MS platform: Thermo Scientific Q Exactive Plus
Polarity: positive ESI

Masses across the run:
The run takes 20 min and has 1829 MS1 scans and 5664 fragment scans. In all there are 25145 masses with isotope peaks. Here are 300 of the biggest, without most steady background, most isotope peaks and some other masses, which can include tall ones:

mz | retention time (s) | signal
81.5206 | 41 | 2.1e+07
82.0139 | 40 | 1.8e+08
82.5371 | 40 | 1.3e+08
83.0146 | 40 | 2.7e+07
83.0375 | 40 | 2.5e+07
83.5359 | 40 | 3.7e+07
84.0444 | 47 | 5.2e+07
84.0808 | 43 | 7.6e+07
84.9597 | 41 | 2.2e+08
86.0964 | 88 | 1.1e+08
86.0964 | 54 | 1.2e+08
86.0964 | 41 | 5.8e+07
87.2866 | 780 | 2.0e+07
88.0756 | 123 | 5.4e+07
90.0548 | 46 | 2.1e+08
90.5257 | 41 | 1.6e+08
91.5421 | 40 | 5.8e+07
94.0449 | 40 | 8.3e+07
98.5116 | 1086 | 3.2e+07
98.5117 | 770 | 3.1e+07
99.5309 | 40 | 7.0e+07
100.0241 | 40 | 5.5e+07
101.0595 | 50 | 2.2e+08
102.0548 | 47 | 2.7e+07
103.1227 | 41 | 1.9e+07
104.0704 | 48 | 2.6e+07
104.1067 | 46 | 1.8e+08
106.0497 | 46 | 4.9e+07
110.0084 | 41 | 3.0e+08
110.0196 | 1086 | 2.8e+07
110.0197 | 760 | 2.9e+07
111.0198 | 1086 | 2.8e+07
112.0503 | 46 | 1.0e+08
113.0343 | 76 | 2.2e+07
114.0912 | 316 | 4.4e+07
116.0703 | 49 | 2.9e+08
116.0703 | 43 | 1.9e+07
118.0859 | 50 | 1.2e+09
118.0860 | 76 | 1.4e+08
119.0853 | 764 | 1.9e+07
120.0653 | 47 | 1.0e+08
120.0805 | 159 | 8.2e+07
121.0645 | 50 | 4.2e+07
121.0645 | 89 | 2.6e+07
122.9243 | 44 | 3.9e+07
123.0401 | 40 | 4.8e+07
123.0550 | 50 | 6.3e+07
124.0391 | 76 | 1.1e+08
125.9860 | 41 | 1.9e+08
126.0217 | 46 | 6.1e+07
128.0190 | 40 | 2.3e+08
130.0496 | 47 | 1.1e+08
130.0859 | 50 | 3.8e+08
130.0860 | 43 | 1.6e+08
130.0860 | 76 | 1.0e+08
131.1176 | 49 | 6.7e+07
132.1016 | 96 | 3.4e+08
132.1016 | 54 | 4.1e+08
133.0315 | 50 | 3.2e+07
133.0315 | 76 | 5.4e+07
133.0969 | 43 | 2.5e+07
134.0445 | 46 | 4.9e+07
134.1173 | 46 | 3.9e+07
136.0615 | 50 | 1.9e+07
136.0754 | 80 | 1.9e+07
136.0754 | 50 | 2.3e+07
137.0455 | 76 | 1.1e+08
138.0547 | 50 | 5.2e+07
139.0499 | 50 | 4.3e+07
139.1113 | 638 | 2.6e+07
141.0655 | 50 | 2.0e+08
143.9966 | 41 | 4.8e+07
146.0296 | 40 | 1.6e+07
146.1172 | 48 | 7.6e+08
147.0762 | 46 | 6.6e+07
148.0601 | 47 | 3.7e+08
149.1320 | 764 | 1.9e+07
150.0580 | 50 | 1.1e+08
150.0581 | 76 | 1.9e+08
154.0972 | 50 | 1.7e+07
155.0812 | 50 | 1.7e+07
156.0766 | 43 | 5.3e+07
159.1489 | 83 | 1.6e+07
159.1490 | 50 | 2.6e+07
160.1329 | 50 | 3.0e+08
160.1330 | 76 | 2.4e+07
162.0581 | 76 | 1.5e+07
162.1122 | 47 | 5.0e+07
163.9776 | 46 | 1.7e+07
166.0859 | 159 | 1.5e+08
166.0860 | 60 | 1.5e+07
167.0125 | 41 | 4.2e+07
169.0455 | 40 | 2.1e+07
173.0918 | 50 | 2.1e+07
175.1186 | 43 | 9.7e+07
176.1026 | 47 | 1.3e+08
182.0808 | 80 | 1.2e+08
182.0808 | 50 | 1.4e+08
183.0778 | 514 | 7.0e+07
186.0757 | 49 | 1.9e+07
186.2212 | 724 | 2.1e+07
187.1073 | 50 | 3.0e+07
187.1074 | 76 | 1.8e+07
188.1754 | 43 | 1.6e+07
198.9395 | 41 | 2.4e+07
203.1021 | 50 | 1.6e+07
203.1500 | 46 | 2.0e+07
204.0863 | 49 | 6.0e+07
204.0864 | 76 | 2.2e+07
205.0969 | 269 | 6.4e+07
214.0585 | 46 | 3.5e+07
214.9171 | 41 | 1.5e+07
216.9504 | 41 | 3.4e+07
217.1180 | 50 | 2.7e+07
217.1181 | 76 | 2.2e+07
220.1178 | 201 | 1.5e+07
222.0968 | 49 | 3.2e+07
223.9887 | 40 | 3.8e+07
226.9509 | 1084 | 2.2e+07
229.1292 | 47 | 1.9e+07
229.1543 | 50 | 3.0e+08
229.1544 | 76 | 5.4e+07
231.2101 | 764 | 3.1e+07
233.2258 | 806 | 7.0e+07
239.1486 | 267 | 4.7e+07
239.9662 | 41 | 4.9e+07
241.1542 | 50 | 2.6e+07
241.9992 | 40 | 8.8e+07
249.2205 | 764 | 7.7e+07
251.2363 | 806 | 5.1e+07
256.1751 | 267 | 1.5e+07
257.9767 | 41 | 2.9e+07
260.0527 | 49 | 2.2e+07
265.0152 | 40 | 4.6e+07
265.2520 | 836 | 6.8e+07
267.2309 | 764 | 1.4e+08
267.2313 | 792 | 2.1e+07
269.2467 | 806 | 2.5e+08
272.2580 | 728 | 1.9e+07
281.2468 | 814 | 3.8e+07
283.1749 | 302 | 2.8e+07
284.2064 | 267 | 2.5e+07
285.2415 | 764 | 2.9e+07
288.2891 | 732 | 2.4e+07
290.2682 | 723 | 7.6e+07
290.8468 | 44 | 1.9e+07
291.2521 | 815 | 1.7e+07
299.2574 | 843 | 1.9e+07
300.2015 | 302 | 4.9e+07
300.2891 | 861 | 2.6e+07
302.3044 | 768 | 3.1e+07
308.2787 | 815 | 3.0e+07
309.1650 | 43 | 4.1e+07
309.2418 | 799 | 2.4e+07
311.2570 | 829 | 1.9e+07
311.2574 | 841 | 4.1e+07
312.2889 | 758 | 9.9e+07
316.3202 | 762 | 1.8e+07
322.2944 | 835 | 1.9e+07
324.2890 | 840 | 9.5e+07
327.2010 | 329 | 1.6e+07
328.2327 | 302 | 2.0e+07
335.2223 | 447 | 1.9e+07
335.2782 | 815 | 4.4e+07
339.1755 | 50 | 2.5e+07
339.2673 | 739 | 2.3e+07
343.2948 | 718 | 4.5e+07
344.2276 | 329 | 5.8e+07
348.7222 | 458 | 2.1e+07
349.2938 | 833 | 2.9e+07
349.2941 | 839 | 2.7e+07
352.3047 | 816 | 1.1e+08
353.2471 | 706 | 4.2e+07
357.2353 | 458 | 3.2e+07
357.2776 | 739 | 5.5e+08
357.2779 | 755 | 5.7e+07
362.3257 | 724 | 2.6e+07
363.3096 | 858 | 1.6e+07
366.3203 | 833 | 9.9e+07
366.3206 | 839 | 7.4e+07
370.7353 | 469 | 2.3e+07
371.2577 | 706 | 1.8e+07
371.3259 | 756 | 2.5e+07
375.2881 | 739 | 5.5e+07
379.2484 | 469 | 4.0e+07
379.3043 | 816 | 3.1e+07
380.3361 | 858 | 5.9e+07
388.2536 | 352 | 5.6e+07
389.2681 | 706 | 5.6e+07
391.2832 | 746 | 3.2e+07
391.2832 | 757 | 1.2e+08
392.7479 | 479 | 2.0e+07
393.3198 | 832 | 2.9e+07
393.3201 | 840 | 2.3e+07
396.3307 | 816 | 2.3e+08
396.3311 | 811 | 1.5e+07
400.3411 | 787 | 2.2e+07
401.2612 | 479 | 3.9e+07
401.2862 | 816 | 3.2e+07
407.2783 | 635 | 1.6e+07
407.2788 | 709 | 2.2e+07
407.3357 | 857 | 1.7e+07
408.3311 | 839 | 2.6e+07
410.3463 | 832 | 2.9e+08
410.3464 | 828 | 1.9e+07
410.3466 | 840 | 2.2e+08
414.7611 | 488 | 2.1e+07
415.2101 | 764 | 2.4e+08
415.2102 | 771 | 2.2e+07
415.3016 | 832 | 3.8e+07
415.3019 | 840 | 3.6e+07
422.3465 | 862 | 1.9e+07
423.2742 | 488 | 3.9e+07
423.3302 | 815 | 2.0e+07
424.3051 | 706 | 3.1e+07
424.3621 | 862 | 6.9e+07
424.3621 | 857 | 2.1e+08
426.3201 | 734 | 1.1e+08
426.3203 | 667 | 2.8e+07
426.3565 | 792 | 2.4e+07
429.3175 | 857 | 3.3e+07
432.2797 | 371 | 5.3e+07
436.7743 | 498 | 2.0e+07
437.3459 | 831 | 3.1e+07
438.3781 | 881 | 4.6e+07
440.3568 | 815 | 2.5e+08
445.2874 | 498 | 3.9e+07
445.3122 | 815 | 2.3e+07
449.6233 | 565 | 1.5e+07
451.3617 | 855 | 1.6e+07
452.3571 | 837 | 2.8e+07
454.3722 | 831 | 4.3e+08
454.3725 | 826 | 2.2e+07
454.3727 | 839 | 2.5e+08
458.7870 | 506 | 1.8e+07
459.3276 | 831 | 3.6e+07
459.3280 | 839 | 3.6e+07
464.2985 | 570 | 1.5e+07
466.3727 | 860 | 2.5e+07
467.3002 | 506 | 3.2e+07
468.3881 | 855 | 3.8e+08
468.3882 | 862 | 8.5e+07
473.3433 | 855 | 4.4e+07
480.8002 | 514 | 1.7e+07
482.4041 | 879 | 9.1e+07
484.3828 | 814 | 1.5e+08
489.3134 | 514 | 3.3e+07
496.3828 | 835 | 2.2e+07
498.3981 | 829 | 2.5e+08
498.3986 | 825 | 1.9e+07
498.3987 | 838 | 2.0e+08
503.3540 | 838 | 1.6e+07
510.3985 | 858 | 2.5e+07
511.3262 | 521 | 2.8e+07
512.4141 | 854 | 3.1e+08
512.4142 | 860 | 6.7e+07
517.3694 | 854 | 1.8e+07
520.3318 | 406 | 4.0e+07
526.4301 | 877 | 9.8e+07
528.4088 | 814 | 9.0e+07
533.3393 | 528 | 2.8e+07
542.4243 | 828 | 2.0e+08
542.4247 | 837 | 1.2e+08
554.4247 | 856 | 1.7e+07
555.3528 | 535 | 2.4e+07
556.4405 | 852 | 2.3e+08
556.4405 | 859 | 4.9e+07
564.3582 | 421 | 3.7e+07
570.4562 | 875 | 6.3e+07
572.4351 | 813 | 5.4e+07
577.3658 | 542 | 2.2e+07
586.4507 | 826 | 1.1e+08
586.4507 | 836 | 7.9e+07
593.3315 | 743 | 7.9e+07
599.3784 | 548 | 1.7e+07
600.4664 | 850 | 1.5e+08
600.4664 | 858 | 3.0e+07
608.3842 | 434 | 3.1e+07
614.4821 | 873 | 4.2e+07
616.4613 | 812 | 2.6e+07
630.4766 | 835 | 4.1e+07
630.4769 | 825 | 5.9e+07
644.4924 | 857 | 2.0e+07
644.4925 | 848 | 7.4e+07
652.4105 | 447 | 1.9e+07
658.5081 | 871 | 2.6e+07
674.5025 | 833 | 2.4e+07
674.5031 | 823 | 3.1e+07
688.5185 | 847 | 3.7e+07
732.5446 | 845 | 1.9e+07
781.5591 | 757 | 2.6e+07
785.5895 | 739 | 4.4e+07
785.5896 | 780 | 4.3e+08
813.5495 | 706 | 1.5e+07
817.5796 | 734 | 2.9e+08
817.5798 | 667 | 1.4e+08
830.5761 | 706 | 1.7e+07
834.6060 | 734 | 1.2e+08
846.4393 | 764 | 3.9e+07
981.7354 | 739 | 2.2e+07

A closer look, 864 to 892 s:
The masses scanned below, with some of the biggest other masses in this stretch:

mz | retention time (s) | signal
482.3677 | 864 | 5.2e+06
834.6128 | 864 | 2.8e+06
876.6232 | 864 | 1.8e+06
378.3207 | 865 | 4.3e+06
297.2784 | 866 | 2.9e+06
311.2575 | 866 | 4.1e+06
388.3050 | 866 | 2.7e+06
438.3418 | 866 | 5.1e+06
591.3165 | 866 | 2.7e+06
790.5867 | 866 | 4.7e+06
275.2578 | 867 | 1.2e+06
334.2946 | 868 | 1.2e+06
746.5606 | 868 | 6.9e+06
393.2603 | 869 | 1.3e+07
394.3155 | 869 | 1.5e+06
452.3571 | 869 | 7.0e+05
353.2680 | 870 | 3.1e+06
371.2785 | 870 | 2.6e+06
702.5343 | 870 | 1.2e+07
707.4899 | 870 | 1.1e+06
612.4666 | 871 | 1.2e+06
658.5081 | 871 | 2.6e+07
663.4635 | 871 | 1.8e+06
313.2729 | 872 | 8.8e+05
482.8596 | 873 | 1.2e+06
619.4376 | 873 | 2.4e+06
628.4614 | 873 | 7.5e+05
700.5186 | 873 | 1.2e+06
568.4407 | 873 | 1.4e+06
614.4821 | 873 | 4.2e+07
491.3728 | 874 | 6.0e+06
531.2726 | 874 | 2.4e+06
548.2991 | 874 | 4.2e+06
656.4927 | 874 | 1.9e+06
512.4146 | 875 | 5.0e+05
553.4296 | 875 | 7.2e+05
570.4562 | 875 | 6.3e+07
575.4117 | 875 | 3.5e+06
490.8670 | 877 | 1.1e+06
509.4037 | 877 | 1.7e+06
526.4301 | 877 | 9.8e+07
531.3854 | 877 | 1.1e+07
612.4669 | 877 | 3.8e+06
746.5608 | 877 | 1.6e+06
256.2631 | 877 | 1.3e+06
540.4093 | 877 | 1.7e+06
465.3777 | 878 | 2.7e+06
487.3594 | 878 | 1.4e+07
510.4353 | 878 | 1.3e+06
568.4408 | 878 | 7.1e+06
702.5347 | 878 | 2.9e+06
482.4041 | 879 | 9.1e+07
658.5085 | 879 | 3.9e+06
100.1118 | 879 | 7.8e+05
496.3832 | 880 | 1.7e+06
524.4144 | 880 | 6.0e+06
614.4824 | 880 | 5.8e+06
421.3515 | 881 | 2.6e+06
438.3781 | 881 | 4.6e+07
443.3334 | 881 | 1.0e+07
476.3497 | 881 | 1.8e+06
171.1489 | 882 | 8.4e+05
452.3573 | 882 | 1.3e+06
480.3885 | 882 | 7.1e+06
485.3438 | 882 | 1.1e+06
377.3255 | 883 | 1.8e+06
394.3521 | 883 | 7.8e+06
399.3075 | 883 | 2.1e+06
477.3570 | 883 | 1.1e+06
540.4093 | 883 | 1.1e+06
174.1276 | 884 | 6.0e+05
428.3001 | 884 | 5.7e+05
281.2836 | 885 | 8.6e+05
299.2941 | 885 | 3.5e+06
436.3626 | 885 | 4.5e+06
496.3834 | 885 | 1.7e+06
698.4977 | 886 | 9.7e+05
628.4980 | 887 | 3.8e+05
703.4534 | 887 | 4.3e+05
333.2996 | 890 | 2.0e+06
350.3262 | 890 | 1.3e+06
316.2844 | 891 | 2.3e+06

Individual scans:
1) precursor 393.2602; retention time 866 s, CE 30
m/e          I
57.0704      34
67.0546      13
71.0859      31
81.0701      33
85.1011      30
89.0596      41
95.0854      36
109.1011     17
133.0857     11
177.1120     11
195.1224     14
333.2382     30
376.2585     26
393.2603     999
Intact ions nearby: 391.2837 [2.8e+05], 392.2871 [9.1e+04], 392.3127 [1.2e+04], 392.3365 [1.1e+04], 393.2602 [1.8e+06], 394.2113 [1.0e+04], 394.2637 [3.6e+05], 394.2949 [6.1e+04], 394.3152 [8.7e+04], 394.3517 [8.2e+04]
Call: C21H38NaO5+; most likely C21H38O5 as [M+Na]+. No structure assigned. Confidence 0.71.
Annotated peaks:
m/z 57.0704 C4H9+
m/z 67.0546 C5H7+
m/z 71.0859 C5H11+
m/z 81.0701 C6H9+
m/z 85.1011 C6H13+
m/z 95.0854 C7H11+
m/z 109.1011 C8H13+
m/z 195.1224 C8H19O5+
m/z 333.2382 C19H34NaO3+ loss of C2H4O2
m/z 393.2603 C21H38NaO5+ (precursor)

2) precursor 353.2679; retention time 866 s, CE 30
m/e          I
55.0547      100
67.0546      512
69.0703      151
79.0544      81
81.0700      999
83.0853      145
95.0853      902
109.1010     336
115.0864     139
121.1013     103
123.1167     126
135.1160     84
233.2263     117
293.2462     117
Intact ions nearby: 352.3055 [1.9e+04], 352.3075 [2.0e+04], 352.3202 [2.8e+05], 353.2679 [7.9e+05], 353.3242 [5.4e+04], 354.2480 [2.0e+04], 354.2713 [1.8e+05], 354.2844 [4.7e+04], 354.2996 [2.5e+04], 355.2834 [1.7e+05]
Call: Appears at about the same time as scan 1, and together they fit one molecule, C21H38O5, as [M+Na]+ there and [M+H-H2O]+ here. The ion is then C21H37O4+.
Annotated peaks:
m/z 55.0547 C4H7+
m/z 67.0546 C5H7+
m/z 69.0703 C5H9+
m/z 79.0544 C6H7+
m/z 81.0700 C6H9+
m/z 83.0853 C6H11+
m/z 95.0853 C7H11+
m/z 109.1010 C8H13+
m/z 121.1013 C9H13+
m/z 123.1167 C9H15+
m/z 135.1160 C10H15+
m/z 233.2263 C17H29+
m/z 293.2462 C19H33O2+ loss of C2H4O2

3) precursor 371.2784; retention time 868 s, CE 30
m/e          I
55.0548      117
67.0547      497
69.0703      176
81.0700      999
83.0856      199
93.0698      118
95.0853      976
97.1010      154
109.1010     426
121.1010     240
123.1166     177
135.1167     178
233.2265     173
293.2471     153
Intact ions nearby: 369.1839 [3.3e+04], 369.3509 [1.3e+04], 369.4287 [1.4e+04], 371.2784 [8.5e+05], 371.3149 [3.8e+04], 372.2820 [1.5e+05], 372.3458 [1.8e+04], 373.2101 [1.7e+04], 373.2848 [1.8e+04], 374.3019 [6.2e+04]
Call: Appears at about the same time as scan 1, and the two masses fit one molecule, C21H38O5, as [M+Na]+ there and [M+H]+ here. That would make the ion C21H39O5+.
Annotated peaks:
m/z 81.0700 C6H9+
m/z 83.0856 C6H11+
m/z 93.0698 C7H9+
m/z 95.0853 C7H11+
m/z 97.1010 C7H13+
m/z 109.1010 C8H13+
m/z 121.1010 C9H13+
m/z 123.1166 C9H15+
m/z 135.1167 C10H15+
m/z 233.2265 C17H29+
m/z 293.2471 C19H33O2+ loss of C2H6O3

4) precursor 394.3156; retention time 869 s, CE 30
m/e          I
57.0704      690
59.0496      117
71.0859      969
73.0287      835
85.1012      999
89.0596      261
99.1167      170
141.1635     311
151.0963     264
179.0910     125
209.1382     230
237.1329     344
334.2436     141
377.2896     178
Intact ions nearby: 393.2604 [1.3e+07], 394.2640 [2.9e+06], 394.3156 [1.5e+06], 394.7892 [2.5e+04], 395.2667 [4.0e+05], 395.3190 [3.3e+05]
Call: C20H44NO6+; most likely C20H40O6 as [M+NH4]+. No structure assigned. Confidence 0.98.
Annotated peaks:
m/z 57.0704 C4H9+
m/z 59.0496 C3H7O+
m/z 71.0859 C5H11+
m/z 73.0287 C3H5O2+
m/z 85.1012 C6H13+
m/z 89.0596 C4H9O2+
m/z 99.1167 C7H15+
m/z 141.1635 C10H21+
m/z 151.0963 C6H15O4+
m/z 179.0910 C7H15O5+
m/z 209.1382 C9H21O5+
m/z 237.1329 C10H21O6+
m/z 377.2896 C20H41O6+ loss of NH3

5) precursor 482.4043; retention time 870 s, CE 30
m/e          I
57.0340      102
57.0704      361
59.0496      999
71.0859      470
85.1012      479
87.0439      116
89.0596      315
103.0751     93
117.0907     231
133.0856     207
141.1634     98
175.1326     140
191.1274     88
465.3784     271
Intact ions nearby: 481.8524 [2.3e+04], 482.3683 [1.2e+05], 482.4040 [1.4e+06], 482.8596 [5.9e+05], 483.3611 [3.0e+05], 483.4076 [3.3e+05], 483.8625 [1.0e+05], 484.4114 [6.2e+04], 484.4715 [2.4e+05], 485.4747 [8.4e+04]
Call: C25H56NO7+; most likely C25H52O7 as [M+NH4]+. No structure assigned. Confidence 0.97.
Candidates for C25H52O7 [M+NH4]+, with the chance of each:
0.21 CCCCCCCCCCOCC(C)OCC(C)OCC(C)OCCOCCOCCO (in silico)
0.03 CCCCCCCCCCCCCOCCOCCOCCOCCOCCOCCO
0.76 none of these
Annotated peaks:
m/z 57.0340 C3H5O+
m/z 57.0704 C4H9+
m/z 59.0496 C3H7O+
m/z 71.0859 C5H11+
m/z 85.1012 C6H13+
m/z 87.0439 C4H7O2+
m/z 103.0751 C5H11O2+
m/z 117.0907 C6H13O2+
m/z 141.1634 C10H21+
m/z 175.1326 C9H19O3+
m/z 191.1274 C9H19O4+
m/z 465.3784 C25H53O7+ loss of NH3

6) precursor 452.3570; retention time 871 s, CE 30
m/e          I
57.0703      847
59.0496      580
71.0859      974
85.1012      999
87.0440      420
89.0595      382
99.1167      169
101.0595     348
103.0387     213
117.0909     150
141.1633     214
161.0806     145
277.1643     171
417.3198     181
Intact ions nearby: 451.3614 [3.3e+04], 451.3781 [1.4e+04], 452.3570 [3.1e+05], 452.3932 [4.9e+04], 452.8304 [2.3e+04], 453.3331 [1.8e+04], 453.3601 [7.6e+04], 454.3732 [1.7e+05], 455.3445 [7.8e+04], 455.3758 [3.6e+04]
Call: C23H50NO7+; most likely C23H46O7 as [M+NH4]+. No structure assigned. Confidence 0.90.
Annotated peaks:
m/z 57.0703 C4H9+
m/z 59.0496 C3H7O+
m/z 71.0859 C5H11+
m/z 85.1012 C6H13+
m/z 87.0440 C4H7O2+
m/z 89.0595 C4H9O2+
m/z 99.1167 C7H15+
m/z 101.0595 C5H9O2+
m/z 103.0387 C4H7O3+
m/z 117.0909 C6H13O2+
m/z 141.1633 C10H21+
m/z 161.0806 C7H13O4+
m/z 417.3198 C23H45O6+ loss of H2O + NH3

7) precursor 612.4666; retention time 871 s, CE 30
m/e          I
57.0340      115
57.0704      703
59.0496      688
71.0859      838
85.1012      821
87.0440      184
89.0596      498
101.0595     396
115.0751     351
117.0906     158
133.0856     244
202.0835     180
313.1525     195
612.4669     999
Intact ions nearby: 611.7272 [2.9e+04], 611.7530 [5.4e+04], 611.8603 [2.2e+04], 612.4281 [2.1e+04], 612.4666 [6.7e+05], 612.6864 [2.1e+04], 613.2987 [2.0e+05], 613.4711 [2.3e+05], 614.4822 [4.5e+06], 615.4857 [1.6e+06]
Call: C31H66NO10+; most likely C31H62O10 as [M+NH4]+. No structure assigned. Confidence 0.94.
Annotated peaks:
m/z 57.0340 C3H5O+
m/z 57.0704 C4H9+
m/z 59.0496 C3H7O+
m/z 71.0859 C5H11+
m/z 85.1012 C6H13+
m/z 87.0440 C4H7O2+
m/z 89.0596 C4H9O2+
m/z 101.0595 C5H9O2+
m/z 115.0751 C6H11O2+
m/z 117.0906 C6H13O2+
m/z 612.4669 C31H66NO10+ (precursor)

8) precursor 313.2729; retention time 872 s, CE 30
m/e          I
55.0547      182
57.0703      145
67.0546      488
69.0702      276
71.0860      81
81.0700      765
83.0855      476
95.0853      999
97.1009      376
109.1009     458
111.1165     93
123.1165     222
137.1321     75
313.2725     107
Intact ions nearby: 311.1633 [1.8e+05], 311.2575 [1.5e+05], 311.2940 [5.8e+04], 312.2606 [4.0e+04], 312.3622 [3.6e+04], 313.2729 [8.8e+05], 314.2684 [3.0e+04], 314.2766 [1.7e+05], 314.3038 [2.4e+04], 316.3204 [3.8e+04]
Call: C19H37O3+; most likely C19H36O3 as [M+H]+. No structure assigned. Confidence 0.80.
Annotated peaks:
m/z 55.0547 C4H7+
m/z 57.0703 C4H9+
m/z 67.0546 C5H7+
m/z 69.0702 C5H9+
m/z 71.0860 C5H11+
m/z 81.0700 C6H9+
m/z 83.0855 C6H11+
m/z 95.0853 C7H11+
m/z 97.1009 C7H13+
m/z 109.1009 C8H13+
m/z 111.1165 C8H15+
m/z 123.1165 C9H15+
m/z 137.1321 C10H17+
m/z 313.2725 C19H37O3+ (precursor)

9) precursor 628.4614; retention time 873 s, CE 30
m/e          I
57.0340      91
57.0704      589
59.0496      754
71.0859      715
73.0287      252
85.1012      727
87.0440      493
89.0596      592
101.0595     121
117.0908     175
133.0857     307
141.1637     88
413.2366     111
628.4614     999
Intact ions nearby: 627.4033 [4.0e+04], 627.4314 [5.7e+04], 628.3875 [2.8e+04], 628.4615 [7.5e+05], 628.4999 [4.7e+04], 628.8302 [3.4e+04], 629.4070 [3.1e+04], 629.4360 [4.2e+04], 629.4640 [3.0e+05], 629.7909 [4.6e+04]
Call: C31H66NO11+; most likely C31H62O11 as [M+NH4]+. No structure assigned. Confidence 0.97.
Annotated peaks:
m/z 57.0340 C3H5O+
m/z 57.0704 C4H9+
m/z 59.0496 C3H7O+
m/z 71.0859 C5H11+
m/z 73.0287 C3H5O2+
m/z 85.1012 C6H13+
m/z 87.0440 C4H7O2+
m/z 89.0596 C4H9O2+
m/z 101.0595 C5H9O2+
m/z 117.0908 C6H13O2+
m/z 141.1637 C10H21+
m/z 413.2366 C18H37O10+
m/z 628.4614 C31H66NO11+ (precursor)

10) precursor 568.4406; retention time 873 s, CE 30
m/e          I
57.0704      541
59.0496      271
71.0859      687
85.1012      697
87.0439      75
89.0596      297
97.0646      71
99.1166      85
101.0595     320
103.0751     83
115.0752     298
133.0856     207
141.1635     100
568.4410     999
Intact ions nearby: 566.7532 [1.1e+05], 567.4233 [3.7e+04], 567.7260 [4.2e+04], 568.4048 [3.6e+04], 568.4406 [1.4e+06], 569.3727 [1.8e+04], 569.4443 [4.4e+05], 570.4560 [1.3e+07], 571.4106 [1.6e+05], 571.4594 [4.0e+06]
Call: C29H62NO9+; most likely C29H58O9 as [M+NH4]+. No structure assigned. Confidence 0.88.
Annotated peaks:
m/z 57.0704 C4H9+
m/z 59.0496 C3H7O+
m/z 71.0859 C5H11+
m/z 85.1012 C6H13+
m/z 87.0439 C4H7O2+
m/z 89.0596 C4H9O2+
m/z 97.0646 C6H9O+
m/z 99.1166 C7H15+
m/z 101.0595 C5H9O2+
m/z 103.0751 C5H11O2+
m/z 115.0752 C6H11O2+
m/z 141.1635 C10H21+
m/z 568.4410 C29H62NO9+ (precursor)

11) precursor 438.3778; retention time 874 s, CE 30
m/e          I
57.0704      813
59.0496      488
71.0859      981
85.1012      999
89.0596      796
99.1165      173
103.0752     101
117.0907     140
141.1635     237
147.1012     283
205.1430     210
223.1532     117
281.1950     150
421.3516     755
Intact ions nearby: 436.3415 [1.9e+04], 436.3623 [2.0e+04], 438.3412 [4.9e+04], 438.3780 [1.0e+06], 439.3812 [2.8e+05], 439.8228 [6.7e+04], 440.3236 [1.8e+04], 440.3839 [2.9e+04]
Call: C23H52NO6+; most likely C23H48O6 as [M+NH4]+. No structure assigned. Confidence 0.96. Likely class: Organooxygen compounds.
Candidates for C23H48O6 [M+NH4]+, with the chance of each:
0.16 CCCCCCCCCCOCC(C)OCC(C)OCC(C)OCCOCCO (in silico)
0.84 none of these
Annotated peaks:
m/z 57.0704 C4H9+
m/z 59.0496 C3H7O+
m/z 71.0859 C5H11+
m/z 85.1012 C6H13+
m/z 99.1165 C7H15+
m/z 103.0752 C5H11O2+
m/z 117.0907 C6H13O2+
m/z 141.1635 C10H21+
m/z 147.1012 C7H15O3+
m/z 205.1430 C10H21O4+
m/z 223.1532 C10H23O5+
m/z 281.1950 C13H29O6+
m/z 421.3516 C23H49O6+ loss of NH3

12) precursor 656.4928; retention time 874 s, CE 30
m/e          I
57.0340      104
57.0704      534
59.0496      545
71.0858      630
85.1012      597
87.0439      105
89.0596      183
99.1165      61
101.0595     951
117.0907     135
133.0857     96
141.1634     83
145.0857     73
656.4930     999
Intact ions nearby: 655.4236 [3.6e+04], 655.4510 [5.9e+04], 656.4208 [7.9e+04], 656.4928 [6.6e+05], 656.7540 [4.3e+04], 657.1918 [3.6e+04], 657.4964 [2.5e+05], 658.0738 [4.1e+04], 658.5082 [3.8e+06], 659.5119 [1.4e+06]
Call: C33H70NO11+; most likely C33H66O11 as [M+NH4]+. No structure assigned. Confidence 0.96.
Annotated peaks:
m/z 57.0340 C3H5O+
m/z 57.0704 C4H9+
m/z 59.0496 C3H7O+
m/z 71.0858 C5H11+
m/z 85.1012 C6H13+
m/z 87.0439 C4H7O2+
m/z 89.0596 C4H9O2+
m/z 99.1165 C7H15+
m/z 101.0595 C5H9O2+
m/z 117.0907 C6H13O2+
m/z 141.1634 C10H21+
m/z 145.0857 C7H13O3+
m/z 656.4930 C33H70NO11+ (precursor)

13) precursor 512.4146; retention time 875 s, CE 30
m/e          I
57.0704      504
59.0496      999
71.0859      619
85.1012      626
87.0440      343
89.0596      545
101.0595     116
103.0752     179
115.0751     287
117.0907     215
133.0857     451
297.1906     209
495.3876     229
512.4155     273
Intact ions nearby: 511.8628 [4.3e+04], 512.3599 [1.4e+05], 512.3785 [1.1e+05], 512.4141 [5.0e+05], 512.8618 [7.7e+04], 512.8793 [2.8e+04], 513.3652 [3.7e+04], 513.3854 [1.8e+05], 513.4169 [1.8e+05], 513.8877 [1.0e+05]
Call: C26H58NO8+; most likely C26H54O8 as [M+NH4]+. No structure assigned. Confidence 0.97. Likely class: Organooxygen compounds.
Candidates for C26H54O8 [M+NH4]+, with the chance of each:
0.20 CCCCCCCCCCOCC(C)OCC(C)OCCOCCOCCOCCOCCO (in silico)
0.03 Dodecylheptaglycol, CCCCCCCCCCCCOCCOCCOCCOCCOCCOCCOCCO
0.77 none of these
Annotated peaks:
m/z 57.0704 C4H9+
m/z 59.0496 C3H7O+
m/z 71.0859 C5H11+
m/z 85.1012 C6H13+
m/z 87.0440 C4H7O2+
m/z 89.0596 C4H9O2+
m/z 101.0595 C5H9O2+
m/z 103.0752 C5H11O2+
m/z 115.0751 C6H11O2+
m/z 117.0907 C6H13O2+
m/z 297.1906 C13H29O7+
m/z 495.3876 C26H55O8+ loss of NH3
m/z 512.4155 C26H58NO8+ (precursor)

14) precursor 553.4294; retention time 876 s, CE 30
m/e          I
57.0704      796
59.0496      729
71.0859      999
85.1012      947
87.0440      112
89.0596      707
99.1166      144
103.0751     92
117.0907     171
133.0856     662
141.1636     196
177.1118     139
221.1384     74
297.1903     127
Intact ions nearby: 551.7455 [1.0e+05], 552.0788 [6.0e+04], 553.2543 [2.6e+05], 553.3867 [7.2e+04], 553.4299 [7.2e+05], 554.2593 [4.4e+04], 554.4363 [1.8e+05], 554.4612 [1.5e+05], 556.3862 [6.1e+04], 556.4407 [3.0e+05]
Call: C29H61O9+; most likely C29H60O9 as [M+H]+. No structure assigned. Confidence 0.95. Likely class: Organooxygen compounds.
Candidates for C29H60O9 [M+H]+, with the chance of each:
0.27 CCCCCCCCCCCCCOCCOCCOCCOCCOCCOCCOCCOCCO
0.03 CCCCCCC(C)CCCCCOCCOCCOCCOCCOCCOCCOCCOCCO (in silico)
0.70 none of these
Annotated peaks:
m/z 57.0704 C4H9+
m/z 59.0496 C3H7O+
m/z 71.0859 C5H11+
m/z 85.1012 C6H13+
m/z 87.0440 C4H7O2+
m/z 89.0596 C4H9O2+
m/z 99.1166 C7H15+
m/z 103.0751 C5H11O2+
m/z 117.0907 C6H13O2+
m/z 141.1636 C10H21+
m/z 177.1118 C8H17O4+
m/z 221.1384 C10H21O5+
m/z 297.1903 C13H29O7+

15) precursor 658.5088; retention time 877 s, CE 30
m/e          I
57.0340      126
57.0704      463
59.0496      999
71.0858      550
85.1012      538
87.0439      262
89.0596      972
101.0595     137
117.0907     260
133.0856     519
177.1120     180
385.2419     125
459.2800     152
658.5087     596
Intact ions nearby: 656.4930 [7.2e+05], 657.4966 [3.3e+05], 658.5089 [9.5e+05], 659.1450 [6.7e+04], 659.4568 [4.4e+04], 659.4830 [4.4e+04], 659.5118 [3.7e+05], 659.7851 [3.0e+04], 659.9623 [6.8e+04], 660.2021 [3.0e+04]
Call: C33H72NO11+; most likely C33H68O11 as [M+NH4]+. No structure assigned. Confidence 0.93.
Candidates for C33H68O11 [M+NH4]+, with the chance of each:
0.49 CCCCCCCCCCOCC(C)OCC(C)OCC(C)OCCOCCOCCOCCOCCOCCOCCO
0.51 none of these
Annotated peaks:
m/z 57.0340 C3H5O+
m/z 57.0704 C4H9+
m/z 59.0496 C3H7O+
m/z 71.0858 C5H11+
m/z 85.1012 C6H13+
m/z 87.0439 C4H7O2+
m/z 89.0596 C4H9O2+
m/z 101.0595 C5H9O2+
m/z 117.0907 C6H13O2+
m/z 177.1120 C8H17O4+
m/z 385.2419 C17H37O9+
m/z 459.2800 C20H43O11+
m/z 658.5087 C33H72NO11+ (precursor)

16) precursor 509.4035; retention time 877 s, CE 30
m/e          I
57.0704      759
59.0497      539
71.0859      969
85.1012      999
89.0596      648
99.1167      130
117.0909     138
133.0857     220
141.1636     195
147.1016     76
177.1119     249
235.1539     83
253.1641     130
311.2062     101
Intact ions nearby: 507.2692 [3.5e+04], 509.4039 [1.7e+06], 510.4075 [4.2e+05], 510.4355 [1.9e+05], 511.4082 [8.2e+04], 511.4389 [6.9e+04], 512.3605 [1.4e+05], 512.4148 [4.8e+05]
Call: Composition C27H57O8+; not identified further. Confidence 1.00. Likely class: Organooxygen compounds.
Annotated peaks:
m/z 57.0704 C4H9+
m/z 59.0497 C3H7O+
m/z 71.0859 C5H11+
m/z 85.1012 C6H13+
m/z 99.1167 C7H15+
m/z 117.0909 C6H13O2+
m/z 141.1636 C10H21+
m/z 147.1016 C7H15O3+
m/z 235.1539 C11H23O5+
m/z 253.1641 C11H25O6+
m/z 311.2062 C14H31O7+

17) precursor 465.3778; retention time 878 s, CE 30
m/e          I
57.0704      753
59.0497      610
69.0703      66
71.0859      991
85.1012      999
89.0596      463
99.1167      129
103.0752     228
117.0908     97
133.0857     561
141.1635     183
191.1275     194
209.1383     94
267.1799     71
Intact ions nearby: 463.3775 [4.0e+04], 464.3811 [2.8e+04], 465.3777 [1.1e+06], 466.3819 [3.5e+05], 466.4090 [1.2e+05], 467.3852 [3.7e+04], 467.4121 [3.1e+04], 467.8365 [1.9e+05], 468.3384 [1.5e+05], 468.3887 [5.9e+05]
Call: Appears at about the same time as scan 5, and together they fit one molecule, C25H52O7, as [M+NH4]+ there and [M+H]+ here. That would make the ion C25H53O7+.
Annotated peaks:
m/z 57.0704 C4H9+
m/z 59.0497 C3H7O+
m/z 69.0703 C5H9+
m/z 71.0859 C5H11+
m/z 85.1012 C6H13+
m/z 99.1167 C7H15+
m/z 103.0752 C5H11O2+
m/z 117.0908 C6H13O2+
m/z 141.1635 C10H21+
m/z 191.1275 C9H19O4+
m/z 209.1383 C9H21O5+
m/z 267.1799 C12H27O6+

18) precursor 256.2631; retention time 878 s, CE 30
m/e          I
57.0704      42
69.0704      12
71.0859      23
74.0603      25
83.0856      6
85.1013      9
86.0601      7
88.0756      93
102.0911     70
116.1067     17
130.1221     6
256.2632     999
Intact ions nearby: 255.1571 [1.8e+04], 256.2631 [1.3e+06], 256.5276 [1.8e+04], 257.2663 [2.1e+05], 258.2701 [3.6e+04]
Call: [M+H]+, C16H33NO, NC(=O)CCCCCCCCCCCCCCC, Palmitamide [level 2] Shorthand FA 16:0 amide. The spectrum does not place double bonds or branches.
Annotated peaks:
m/z 57.0704 C4H9+
m/z 69.0704 C5H9+
m/z 71.0859 C5H11+
m/z 74.0603 C3H8NO+
m/z 83.0856 C6H11+
m/z 85.1013 C6H13+
m/z 86.0601 C4H8NO+
m/z 88.0756 C4H10NO+
m/z 102.0911 C5H12NO+
m/z 116.1067 C6H14NO+
m/z 130.1221 C7H16NO+
m/z 256.2632 C16H34NO+ (precursor)

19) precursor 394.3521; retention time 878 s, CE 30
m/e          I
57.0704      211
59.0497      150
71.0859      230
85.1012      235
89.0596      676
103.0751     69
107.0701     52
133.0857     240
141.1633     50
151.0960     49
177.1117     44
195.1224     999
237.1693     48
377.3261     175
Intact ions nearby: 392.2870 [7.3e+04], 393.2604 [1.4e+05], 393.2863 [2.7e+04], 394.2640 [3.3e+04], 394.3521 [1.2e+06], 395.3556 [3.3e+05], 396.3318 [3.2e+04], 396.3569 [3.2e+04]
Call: C21H48NO5+; most likely C21H44O5 as [M+NH4]+. No structure assigned. Confidence 0.98. Likely class: Organooxygen compounds.
Annotated peaks:
m/z 57.0704 C4H9+
m/z 59.0497 C3H7O+
m/z 71.0859 C5H11+
m/z 85.1012 C6H13+
m/z 103.0751 C5H11O2+
m/z 107.0701 C4H11O3+
m/z 141.1633 C10H21+
m/z 151.0960 C6H15O4+
m/z 195.1224 C8H19O5+
m/z 237.1693 C11H25O5+
m/z 377.3261 C21H45O5+ loss of NH3

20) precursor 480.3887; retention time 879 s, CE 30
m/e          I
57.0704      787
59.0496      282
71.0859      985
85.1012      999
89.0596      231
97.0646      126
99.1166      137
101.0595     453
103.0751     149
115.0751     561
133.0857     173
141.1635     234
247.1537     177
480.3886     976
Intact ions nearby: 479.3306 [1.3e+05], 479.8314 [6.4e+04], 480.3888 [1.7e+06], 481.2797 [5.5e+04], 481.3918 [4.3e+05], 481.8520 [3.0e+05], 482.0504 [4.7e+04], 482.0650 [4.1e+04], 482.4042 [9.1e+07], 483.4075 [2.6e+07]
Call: C25H54NO7+; most likely C25H50O7 as [M+NH4]+. No structure assigned. Confidence 0.74.
Annotated peaks:
m/z 57.0704 C4H9+
m/z 59.0496 C3H7O+
m/z 71.0859 C5H11+
m/z 85.1012 C6H13+
m/z 97.0646 C6H9O+
m/z 99.1166 C7H15+
m/z 101.0595 C5H9O2+
m/z 103.0751 C5H11O2+
m/z 115.0751 C6H11O2+
m/z 141.1635 C10H21+
m/z 247.1537 C12H23O5+
m/z 480.3886 C25H54NO7+ (precursor)

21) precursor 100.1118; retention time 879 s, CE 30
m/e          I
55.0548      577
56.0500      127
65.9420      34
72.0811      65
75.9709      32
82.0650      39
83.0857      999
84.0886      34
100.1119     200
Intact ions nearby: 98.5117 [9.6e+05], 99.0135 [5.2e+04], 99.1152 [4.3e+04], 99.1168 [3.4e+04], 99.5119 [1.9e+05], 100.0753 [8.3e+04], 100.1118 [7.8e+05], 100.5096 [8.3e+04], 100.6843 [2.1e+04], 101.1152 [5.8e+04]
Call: C6H14N+; most likely C6H13N as [M+H]+. No structure assigned. Confidence 0.86.
Candidates for C6H13N [M+H]+, with the chance of each:
0.12 Cyclohexylamine, NC1CCCCC1
0.04 2,2,3,3-tetramethylaziridine, CC1(C)NC1(C)C
0.84 none of these
Annotated peaks:
m/z 55.0548 C4H7+ loss of C2H7N
m/z 56.0500 C3H6N+ loss of C3H8
m/z 72.0811 C4H10N+ loss of C2H4
m/z 83.0857 C6H11+ loss of NH3
m/z 100.1119 C6H14N+ (precursor)

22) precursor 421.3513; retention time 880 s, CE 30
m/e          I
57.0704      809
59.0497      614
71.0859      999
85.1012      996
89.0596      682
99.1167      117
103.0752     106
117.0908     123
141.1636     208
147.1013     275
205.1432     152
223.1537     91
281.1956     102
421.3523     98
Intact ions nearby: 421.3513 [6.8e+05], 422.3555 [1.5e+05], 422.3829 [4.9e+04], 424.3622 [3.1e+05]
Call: Comes out with scan 11, and together they fit one molecule, C23H48O6, as [M+NH4]+ there and [M+H]+ here. So this ion is probably C23H49O6+.
Annotated peaks:
m/z 57.0704 C4H9+
m/z 59.0497 C3H7O+
m/z 71.0859 C5H11+
m/z 85.1012 C6H13+
m/z 99.1167 C7H15+
m/z 103.0752 C5H11O2+
m/z 147.1013 C7H15O3+
m/z 421.3523 C23H49O6+ (precursor)

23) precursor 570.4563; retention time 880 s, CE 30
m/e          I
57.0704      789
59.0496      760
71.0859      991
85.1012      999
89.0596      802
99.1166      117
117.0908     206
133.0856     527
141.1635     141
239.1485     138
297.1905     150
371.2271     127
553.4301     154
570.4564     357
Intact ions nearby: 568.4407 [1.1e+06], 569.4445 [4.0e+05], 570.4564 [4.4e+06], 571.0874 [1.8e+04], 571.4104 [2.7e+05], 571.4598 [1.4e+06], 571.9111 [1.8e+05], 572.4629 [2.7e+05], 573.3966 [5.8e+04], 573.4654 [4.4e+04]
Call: Elutes with scan 14, and together they fit one molecule, C29H60O9, as [M+H]+ there and [M+NH4]+ here. The ion is then C29H64NO9+.
Candidates for C29H60O9 [M+NH4]+, with the chance of each:
0.21 CCCCCCCCCCOCC(C)OCC(C)OCC(C)OCCOCCOCCOCCOCCO (in silico)
0.79 none of these
Annotated peaks:
m/z 57.0704 C4H9+
m/z 59.0496 C3H7O+
m/z 71.0859 C5H11+
m/z 85.1012 C6H13+
m/z 89.0596 C4H9O2+
m/z 99.1166 C7H15+
m/z 117.0908 C6H13O2+
m/z 141.1635 C10H21+
m/z 239.1485 C10H23O6+
m/z 297.1905 C13H29O7+
m/z 371.2271 C16H35O9+
m/z 553.4301 C29H61O9+ loss of NH3
m/z 570.4564 C29H64NO9+ (precursor)

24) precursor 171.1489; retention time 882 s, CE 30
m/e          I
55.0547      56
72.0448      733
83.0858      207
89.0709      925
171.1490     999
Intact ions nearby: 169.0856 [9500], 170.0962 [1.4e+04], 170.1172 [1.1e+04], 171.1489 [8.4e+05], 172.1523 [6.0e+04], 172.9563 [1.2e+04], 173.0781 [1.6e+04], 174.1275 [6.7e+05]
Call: C9H19N2O+; most likely C9H18N2O as [M+H]+. No structure assigned. Confidence 0.91.
Candidates for C9H18N2O [M+H]+, with the chance of each:
0.28 3-Cyclohexyl-1,1-dimethylurea, CN(C)C(=O)NC1CCCCC1
0.72 none of these
Annotated peaks:
m/z 55.0547 C4H7+
m/z 72.0448 C3H6NO+ loss of C6H13N
m/z 83.0858 C6H11+ loss of C3H8N2O
m/z 89.0709 C3H9N2O+ loss of C6H10
m/z 171.1490 C9H19N2O+ (precursor)

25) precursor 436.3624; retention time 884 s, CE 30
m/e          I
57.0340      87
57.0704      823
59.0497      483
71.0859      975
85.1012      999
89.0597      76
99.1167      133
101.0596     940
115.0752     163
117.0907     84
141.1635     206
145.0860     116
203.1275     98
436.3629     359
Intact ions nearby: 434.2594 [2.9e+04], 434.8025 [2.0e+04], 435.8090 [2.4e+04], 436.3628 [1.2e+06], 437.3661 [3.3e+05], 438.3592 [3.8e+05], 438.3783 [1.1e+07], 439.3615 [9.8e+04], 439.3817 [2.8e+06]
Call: C23H50NO6+; most likely C23H46O6 as [M+NH4]+. No structure assigned. Confidence 0.81.
Annotated peaks:
m/z 57.0340 C3H5O+
m/z 57.0704 C4H9+
m/z 59.0497 C3H7O+
m/z 71.0859 C5H11+
m/z 85.1012 C6H13+
m/z 99.1167 C7H15+
m/z 101.0596 C5H9O2+
m/z 115.0752 C6H11O2+
m/z 117.0907 C6H13O2+
m/z 141.1635 C10H21+
m/z 145.0860 C7H13O3+
m/z 203.1275 C10H19O4+
m/z 436.3629 C23H50NO6+ (precursor)

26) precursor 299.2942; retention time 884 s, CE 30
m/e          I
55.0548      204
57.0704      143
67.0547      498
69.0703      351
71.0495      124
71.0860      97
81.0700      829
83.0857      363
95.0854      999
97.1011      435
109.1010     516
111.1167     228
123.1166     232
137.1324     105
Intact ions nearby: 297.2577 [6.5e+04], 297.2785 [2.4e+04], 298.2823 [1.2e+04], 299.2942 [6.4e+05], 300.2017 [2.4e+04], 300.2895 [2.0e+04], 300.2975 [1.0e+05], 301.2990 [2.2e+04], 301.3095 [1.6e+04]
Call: C19H39O2+; most likely C19H38O2 as [M+H]+. No structure assigned. Confidence 0.86.
Candidates for C19H38O2 [M+H]+, with the chance of each:
0.07 nonadec-10-ene-1,2-diol, CCCCCCCCC=CCCCCCCCC(O)CO
0.05 10-hydroxynonadecan-2-one, CCCCCCCCCC(O)CCCCCCCC(C)=O
0.88 none of these
Annotated peaks:
m/z 55.0548 C4H7+
m/z 57.0704 C4H9+
m/z 67.0547 C5H7+
m/z 69.0703 C5H9+
m/z 71.0495 C4H7O+
m/z 71.0860 C5H11+
m/z 81.0700 C6H9+
m/z 83.0857 C6H11+
m/z 95.0854 C7H11+
m/z 97.1011 C7H13+
m/z 109.1010 C8H13+
m/z 111.1167 C8H15+
m/z 123.1166 C9H15+
m/z 137.1324 C10H17+

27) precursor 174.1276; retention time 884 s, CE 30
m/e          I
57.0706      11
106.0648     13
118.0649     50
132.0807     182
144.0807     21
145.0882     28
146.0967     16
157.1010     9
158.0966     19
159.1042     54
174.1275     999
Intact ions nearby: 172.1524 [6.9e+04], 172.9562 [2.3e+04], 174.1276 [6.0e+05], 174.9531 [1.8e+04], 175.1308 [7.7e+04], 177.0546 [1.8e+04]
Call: Level 2: 2,2,4-Trimethyl-1,2-dihydroquinoline | C12H15N | [M+H]+ | CC1=CC(C)(C)Nc2ccccc21.
Annotated peaks:
m/z 118.0649 C8H8N+ loss of C4H8
m/z 132.0807 C9H10N+ loss of C3H6
m/z 144.0807 C10H10N+ loss of C2H6
m/z 145.0882 C10H11N+•
m/z 158.0966 C11H12N+ loss of CH4
m/z 159.1042 C11H13N+•
m/z 174.1275 C12H16N+ (precursor)

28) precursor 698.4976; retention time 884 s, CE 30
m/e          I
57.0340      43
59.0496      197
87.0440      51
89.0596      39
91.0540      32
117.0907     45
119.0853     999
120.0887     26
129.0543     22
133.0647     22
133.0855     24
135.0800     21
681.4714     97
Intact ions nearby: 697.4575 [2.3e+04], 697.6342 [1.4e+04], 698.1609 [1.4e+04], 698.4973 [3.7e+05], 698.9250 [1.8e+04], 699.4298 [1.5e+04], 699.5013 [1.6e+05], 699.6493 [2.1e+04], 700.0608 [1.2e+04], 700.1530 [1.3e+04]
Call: Level 4: C42H68NO7+.
Annotated peaks:
m/z 57.0340 C3H5O+
m/z 59.0496 C3H7O+
m/z 87.0440 C4H7O2+
m/z 117.0907 C6H13O2+
m/z 119.0853 C9H11+
m/z 681.4714 C42H65O7+ loss of NH3

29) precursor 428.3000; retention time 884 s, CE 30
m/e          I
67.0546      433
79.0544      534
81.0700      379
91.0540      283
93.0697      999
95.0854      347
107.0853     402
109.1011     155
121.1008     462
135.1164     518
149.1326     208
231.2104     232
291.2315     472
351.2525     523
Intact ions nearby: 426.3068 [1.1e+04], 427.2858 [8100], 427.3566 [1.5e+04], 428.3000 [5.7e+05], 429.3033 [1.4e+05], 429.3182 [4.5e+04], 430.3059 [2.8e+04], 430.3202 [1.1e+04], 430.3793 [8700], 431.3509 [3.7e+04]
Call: Composition C23H42NO6+; not identified further. Confidence 0.99. Likely class: Fatty Acyls.
Annotated peaks:
m/z 67.0546 C5H7+
m/z 79.0544 C6H7+
m/z 81.0700 C6H9+
m/z 91.0540 C7H7+
m/z 93.0697 C7H9+
m/z 95.0854 C7H11+
m/z 107.0853 C8H11+
m/z 109.1011 C8H13+
m/z 121.1008 C9H13+
m/z 135.1164 C10H15+
m/z 149.1326 C11H17+
m/z 231.2104 C17H27+
m/z 291.2315 C19H31O2+
m/z 351.2525 C21H35O4+ loss of C2H7NO2

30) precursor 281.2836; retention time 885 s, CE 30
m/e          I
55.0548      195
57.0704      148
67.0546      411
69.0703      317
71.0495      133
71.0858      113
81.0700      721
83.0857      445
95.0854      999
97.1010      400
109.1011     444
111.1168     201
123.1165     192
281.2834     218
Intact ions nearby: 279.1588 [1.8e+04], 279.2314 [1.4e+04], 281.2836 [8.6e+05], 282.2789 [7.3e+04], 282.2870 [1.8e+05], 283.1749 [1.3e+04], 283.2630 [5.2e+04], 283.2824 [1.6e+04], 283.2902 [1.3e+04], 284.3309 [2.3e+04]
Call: Elutes with scan 26, and the two masses fit one molecule, C19H38O2, as [M+H]+ there and [M+H-H2O]+ here. The ion is then C19H37O+.
Annotated peaks:
m/z 55.0548 C4H7+
m/z 57.0704 C4H9+
m/z 67.0546 C5H7+
m/z 69.0703 C5H9+
m/z 71.0495 C4H7O+
m/z 71.0858 C5H11+
m/z 81.0700 C6H9+
m/z 83.0857 C6H11+
m/z 95.0854 C7H11+
m/z 97.1010 C7H13+
m/z 109.1011 C8H13+
m/z 111.1168 C8H15+
m/z 123.1165 C9H15+
m/z 281.2834 C19H37O+ (precursor)

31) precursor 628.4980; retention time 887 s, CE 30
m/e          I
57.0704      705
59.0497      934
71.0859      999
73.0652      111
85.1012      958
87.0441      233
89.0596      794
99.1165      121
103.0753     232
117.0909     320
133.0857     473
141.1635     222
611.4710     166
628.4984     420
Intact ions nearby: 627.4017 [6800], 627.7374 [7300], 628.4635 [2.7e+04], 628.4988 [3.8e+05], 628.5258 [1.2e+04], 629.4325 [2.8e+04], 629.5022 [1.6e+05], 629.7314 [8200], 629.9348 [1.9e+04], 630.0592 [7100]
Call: C32H70NO10+; most likely C32H66O10 as [M+NH4]+. No structure assigned. Confidence 0.95.
Candidates for C32H66O10 [M+NH4]+, with the chance of each:
0.17 CCCCCCCCCCOCC(C)OCC(C)OCC(C)OCC(C)OCCOCCOCCOCCOCCO (in silico)
0.83 none of these
Annotated peaks:
m/z 57.0704 C4H9+
m/z 59.0497 C3H7O+
m/z 71.0859 C5H11+
m/z 73.0652 C4H9O+
m/z 85.1012 C6H13+
m/z 87.0441 C4H7O2+
m/z 89.0596 C4H9O2+
m/z 99.1165 C7H15+
m/z 103.0753 C5H11O2+
m/z 117.0909 C6H13O2+
m/z 141.1635 C10H21+
m/z 611.4710 C32H67O10+ loss of NH3
m/z 628.4984 C32H70NO10+ (precursor)

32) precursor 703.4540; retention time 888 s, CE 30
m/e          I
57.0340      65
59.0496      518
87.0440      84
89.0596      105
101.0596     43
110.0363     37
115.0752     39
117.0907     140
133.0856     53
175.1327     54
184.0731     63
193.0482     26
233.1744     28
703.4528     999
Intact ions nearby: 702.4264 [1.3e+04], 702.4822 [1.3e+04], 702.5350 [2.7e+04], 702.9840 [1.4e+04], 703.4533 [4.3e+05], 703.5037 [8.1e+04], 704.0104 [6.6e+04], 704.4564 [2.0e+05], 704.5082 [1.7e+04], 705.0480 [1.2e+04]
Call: By mass alone: 117.0907 C6H13O2+, 115.0752 C6H11O2+, 101.0596 C5H9O2+, 89.0596 C4H9O2+, 87.0440 C4H7O2+, 59.0496 C3H7O+, 57.0340 C3H5O+.

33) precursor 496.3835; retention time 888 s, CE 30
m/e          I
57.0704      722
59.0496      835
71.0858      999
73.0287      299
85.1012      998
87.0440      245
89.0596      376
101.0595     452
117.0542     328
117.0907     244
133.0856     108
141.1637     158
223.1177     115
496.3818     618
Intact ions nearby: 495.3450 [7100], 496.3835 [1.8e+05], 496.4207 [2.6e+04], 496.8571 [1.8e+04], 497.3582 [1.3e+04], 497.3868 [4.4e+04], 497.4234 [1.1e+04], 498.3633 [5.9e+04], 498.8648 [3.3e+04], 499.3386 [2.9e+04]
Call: Ion formula probably C25H54NO8+. Confidence 0.66.
Annotated peaks:
m/z 57.0704 C4H9+
m/z 59.0496 C3H7O+
m/z 71.0858 C5H11+
m/z 73.0287 C3H5O2+
m/z 85.1012 C6H13+
m/z 87.0440 C4H7O2+
m/z 89.0596 C4H9O2+
m/z 101.0595 C5H9O2+
m/z 117.0542 C5H9O3+
m/z 117.0907 C6H13O2+
m/z 141.1637 C10H21+
m/z 223.1177 C9H19O6+
m/z 496.3818 C25H54NO8+ (precursor)

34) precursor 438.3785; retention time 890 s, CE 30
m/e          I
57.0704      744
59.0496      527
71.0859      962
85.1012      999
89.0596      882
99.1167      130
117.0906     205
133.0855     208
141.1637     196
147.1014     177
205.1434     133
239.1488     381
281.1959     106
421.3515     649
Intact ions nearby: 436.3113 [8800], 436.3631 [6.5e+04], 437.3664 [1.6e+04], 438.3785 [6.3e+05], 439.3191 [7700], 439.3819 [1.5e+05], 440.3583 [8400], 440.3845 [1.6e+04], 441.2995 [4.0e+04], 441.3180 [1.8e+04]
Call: C23H52NO6+; most likely C23H48O6 as [M+NH4]+. No structure assigned. Confidence 0.96.
Candidates for C23H48O6 [M+NH4]+, with the chance of each:
0.16 CCCCCCCCCCOCC(C)OCC(C)OCC(C)OCCOCCO (in silico)
0.84 none of these
Annotated peaks:
m/z 57.0704 C4H9+
m/z 59.0496 C3H7O+
m/z 71.0859 C5H11+
m/z 85.1012 C6H13+
m/z 99.1167 C7H15+
m/z 117.0906 C6H13O2+
m/z 141.1637 C10H21+
m/z 147.1014 C7H15O3+
m/z 205.1434 C10H21O4+
m/z 239.1488 C10H23O6+
m/z 281.1959 C13H29O6+
m/z 421.3515 C23H49O6+ loss of NH3

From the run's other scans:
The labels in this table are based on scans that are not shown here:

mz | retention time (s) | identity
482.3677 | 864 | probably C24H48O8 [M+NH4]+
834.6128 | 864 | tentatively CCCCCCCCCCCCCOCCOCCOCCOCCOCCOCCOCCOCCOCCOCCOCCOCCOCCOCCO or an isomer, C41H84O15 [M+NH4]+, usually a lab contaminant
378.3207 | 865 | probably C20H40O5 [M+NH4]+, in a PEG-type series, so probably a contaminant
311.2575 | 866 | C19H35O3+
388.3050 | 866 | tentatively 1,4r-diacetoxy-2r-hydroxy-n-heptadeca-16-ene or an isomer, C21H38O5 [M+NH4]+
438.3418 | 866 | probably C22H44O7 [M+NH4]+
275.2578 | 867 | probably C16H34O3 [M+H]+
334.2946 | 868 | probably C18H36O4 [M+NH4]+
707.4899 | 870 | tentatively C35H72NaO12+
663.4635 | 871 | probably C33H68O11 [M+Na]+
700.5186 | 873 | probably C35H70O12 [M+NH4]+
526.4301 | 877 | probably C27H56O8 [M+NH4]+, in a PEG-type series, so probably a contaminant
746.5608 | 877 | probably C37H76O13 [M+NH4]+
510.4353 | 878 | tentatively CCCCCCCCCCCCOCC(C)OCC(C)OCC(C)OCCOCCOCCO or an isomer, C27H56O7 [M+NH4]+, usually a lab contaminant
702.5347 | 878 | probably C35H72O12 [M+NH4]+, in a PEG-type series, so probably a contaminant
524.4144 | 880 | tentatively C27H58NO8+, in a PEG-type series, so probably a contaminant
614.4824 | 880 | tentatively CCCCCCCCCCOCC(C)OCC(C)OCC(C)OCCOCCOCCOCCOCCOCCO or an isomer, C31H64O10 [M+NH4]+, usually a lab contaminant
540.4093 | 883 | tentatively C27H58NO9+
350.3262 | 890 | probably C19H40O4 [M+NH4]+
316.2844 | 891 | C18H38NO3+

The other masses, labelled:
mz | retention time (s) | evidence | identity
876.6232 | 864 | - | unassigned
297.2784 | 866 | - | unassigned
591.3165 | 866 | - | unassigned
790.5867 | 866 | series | likely an ethoxylated polymer, one of a series with steps of C2H4O
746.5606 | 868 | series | likely an ethoxylated polymer, one of a series with steps of C2H4O
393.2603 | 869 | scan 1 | probably C21H38O5 [M+Na]+
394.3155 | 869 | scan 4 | probably C20H40O6 [M+NH4]+
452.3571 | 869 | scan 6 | probably C23H46O7 [M+NH4]+
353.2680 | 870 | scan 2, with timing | probably [M+H-H2O]+ of the molecule that gives 393.2603 (C21H38O5)
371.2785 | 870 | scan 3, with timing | probably [M+H]+ of the molecule that gives 393.2603 (C21H38O5)
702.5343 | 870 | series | likely an ethoxylated polymer, one of a series with steps of C2H4O
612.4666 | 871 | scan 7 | probably C31H62O10 [M+NH4]+
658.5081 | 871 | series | likely an ethoxylated polymer, one of a series with steps of C2H4O
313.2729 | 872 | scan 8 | probably C19H36O3 [M+H]+
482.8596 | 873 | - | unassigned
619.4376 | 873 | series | likely an ethoxylated polymer, one of a series with steps of C2H4O
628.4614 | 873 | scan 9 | probably C31H62O11 [M+NH4]+
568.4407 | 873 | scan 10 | probably C29H58O9 [M+NH4]+
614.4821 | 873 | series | likely an ethoxylated polymer, one of a series with steps of C2H4O
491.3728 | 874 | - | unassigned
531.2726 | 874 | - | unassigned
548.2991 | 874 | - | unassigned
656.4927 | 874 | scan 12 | probably C33H66O11 [M+NH4]+
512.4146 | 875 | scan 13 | probably C26H54O8 [M+NH4]+
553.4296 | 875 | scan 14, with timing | probably [M+H]+ of the molecule that gives 570.4562 (C29H60O9), in a PEG-type series, so probably a contaminant
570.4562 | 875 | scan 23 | probably C29H60O9 [M+NH4]+, in a PEG-type series, so probably a contaminant
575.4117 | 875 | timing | probably [M+Na]+ of the molecule that gives 570.4562 (C29H60O9), in a PEG-type series, so probably a contaminant
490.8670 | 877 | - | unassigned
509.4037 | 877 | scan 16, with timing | probably [M+H]+ of the molecule that gives 526.4301 (C27H56O8), in a PEG-type series, so probably a contaminant
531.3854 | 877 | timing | probably [M+Na]+ of the molecule that gives 526.4301 (C27H56O8), in a PEG-type series, so probably a contaminant
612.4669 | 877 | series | likely an ethoxylated polymer, one of a series with steps of C2H4O
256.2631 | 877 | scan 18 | putatively Palmitamide or an isomer, C16H33NO [M+H]+, usually a lab contaminant
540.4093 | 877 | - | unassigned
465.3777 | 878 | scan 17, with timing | probably [M+H]+ of the molecule that gives 482.4041 (C25H52O7), in a PEG-type series, so probably a contaminant
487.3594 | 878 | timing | probably [M+Na]+ of the molecule that gives 482.4041 (C25H52O7), in a PEG-type series, so probably a contaminant
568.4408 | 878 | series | likely an ethoxylated polymer, one of a series with steps of C2H4O
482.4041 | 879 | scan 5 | probably C25H52O7 [M+NH4]+, in a PEG-type series, so probably a contaminant
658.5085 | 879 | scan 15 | probably C33H68O11 [M+NH4]+, in a PEG-type series, so probably a contaminant
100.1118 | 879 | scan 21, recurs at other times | probably C6H13N [M+H]+ (perhaps background, or a peak's tail)
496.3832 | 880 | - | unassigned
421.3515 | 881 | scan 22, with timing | probably [M+H]+ of the molecule that gives 438.3781 (C23H48O6), in a PEG-type series, so probably a contaminant
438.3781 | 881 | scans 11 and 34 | probably C23H48O6 [M+NH4]+, in a PEG-type series, so probably a contaminant
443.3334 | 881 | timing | probably [M+Na]+ of the molecule that gives 438.3781 (C23H48O6), in a PEG-type series, so probably a contaminant
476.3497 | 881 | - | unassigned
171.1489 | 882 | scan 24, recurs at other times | probably C9H18N2O [M+H]+ (perhaps background, or a peak's tail)
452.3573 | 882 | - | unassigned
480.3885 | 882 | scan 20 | probably C25H50O7 [M+NH4]+, in a PEG-type series, so probably a contaminant
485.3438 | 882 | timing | probably [M+Na]+ of the molecule that gives 480.3885 (C25H50O7), in a PEG-type series, so probably a contaminant
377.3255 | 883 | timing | probably [M+H]+ of the molecule that gives 394.3521 (C21H44O5), in a PEG-type series, so probably a contaminant
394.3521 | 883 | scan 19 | probably C21H44O5 [M+NH4]+, in a PEG-type series, so probably a contaminant
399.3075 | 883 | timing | probably [M+Na]+ of the molecule that gives 394.3521 (C21H44O5), in a PEG-type series, so probably a contaminant
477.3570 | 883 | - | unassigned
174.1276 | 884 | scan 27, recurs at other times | putatively 2,2,4-Trimethyl-1,2-dihydroquinoline, C12H15N [M+H]+, usually a lab contaminant (perhaps background, or a peak's tail)
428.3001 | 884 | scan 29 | C23H42NO6+
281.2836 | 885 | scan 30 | C19H37O+
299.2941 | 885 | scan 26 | probably C19H38O2 [M+H]+
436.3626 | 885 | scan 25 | probably C23H46O6 [M+NH4]+, in a PEG-type series, so probably a contaminant
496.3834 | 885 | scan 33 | tentatively C25H54NO8+
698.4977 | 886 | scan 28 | C42H68NO7+
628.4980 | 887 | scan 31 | probably C32H66O10 [M+NH4]+
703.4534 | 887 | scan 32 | unassigned
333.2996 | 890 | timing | probably [M+H]+ of the molecule that gives 350.3262 (C19H40O4)

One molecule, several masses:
- At 869 s, 3 masses probably come from one molecule, C21H38O5: 393.2603 [M+Na]+, 371.2785 [M+H]+ and 353.2680 [M+H-H2O]+.
- At 875 s, 3 masses probably come from one molecule, C29H60O9, in a PEG-type series, so probably a contaminant: 570.4562 [M+NH4]+, 553.4296 [M+H]+ and 575.4117 [M+Na]+.
- At 877 s, 3 masses probably come from one molecule, C27H56O8, in a PEG-type series, so probably a contaminant: 526.4301 [M+NH4]+, 509.4037 [M+H]+ and 531.3854 [M+Na]+.
- At 879 s, 3 masses probably come from one molecule, C25H52O7, in a PEG-type series, so probably a contaminant: 482.4041 [M+NH4]+, 465.3777 [M+H]+ and 487.3594 [M+Na]+.
- At 881 s, 3 masses probably come from one molecule, C23H48O6, in a PEG-type series, so probably a contaminant: 438.3781 [M+NH4]+, 421.3515 [M+H]+ and 443.3334 [M+Na]+.
- At 882 s, 2 masses probably come from one molecule, C25H50O7, in a PEG-type series, so probably a contaminant: 480.3885 [M+NH4]+ and 485.3438 [M+Na]+.
- At 883 s, 3 masses probably come from one molecule, C21H44O5, in a PEG-type series, so probably a contaminant: 394.3521 [M+NH4]+, 377.3255 [M+H]+ and 399.3075 [M+Na]+.
- At 890 s, 2 masses probably come from one molecule, C19H40O4: 350.3262 [M+NH4]+ and 333.2996 [M+H]+.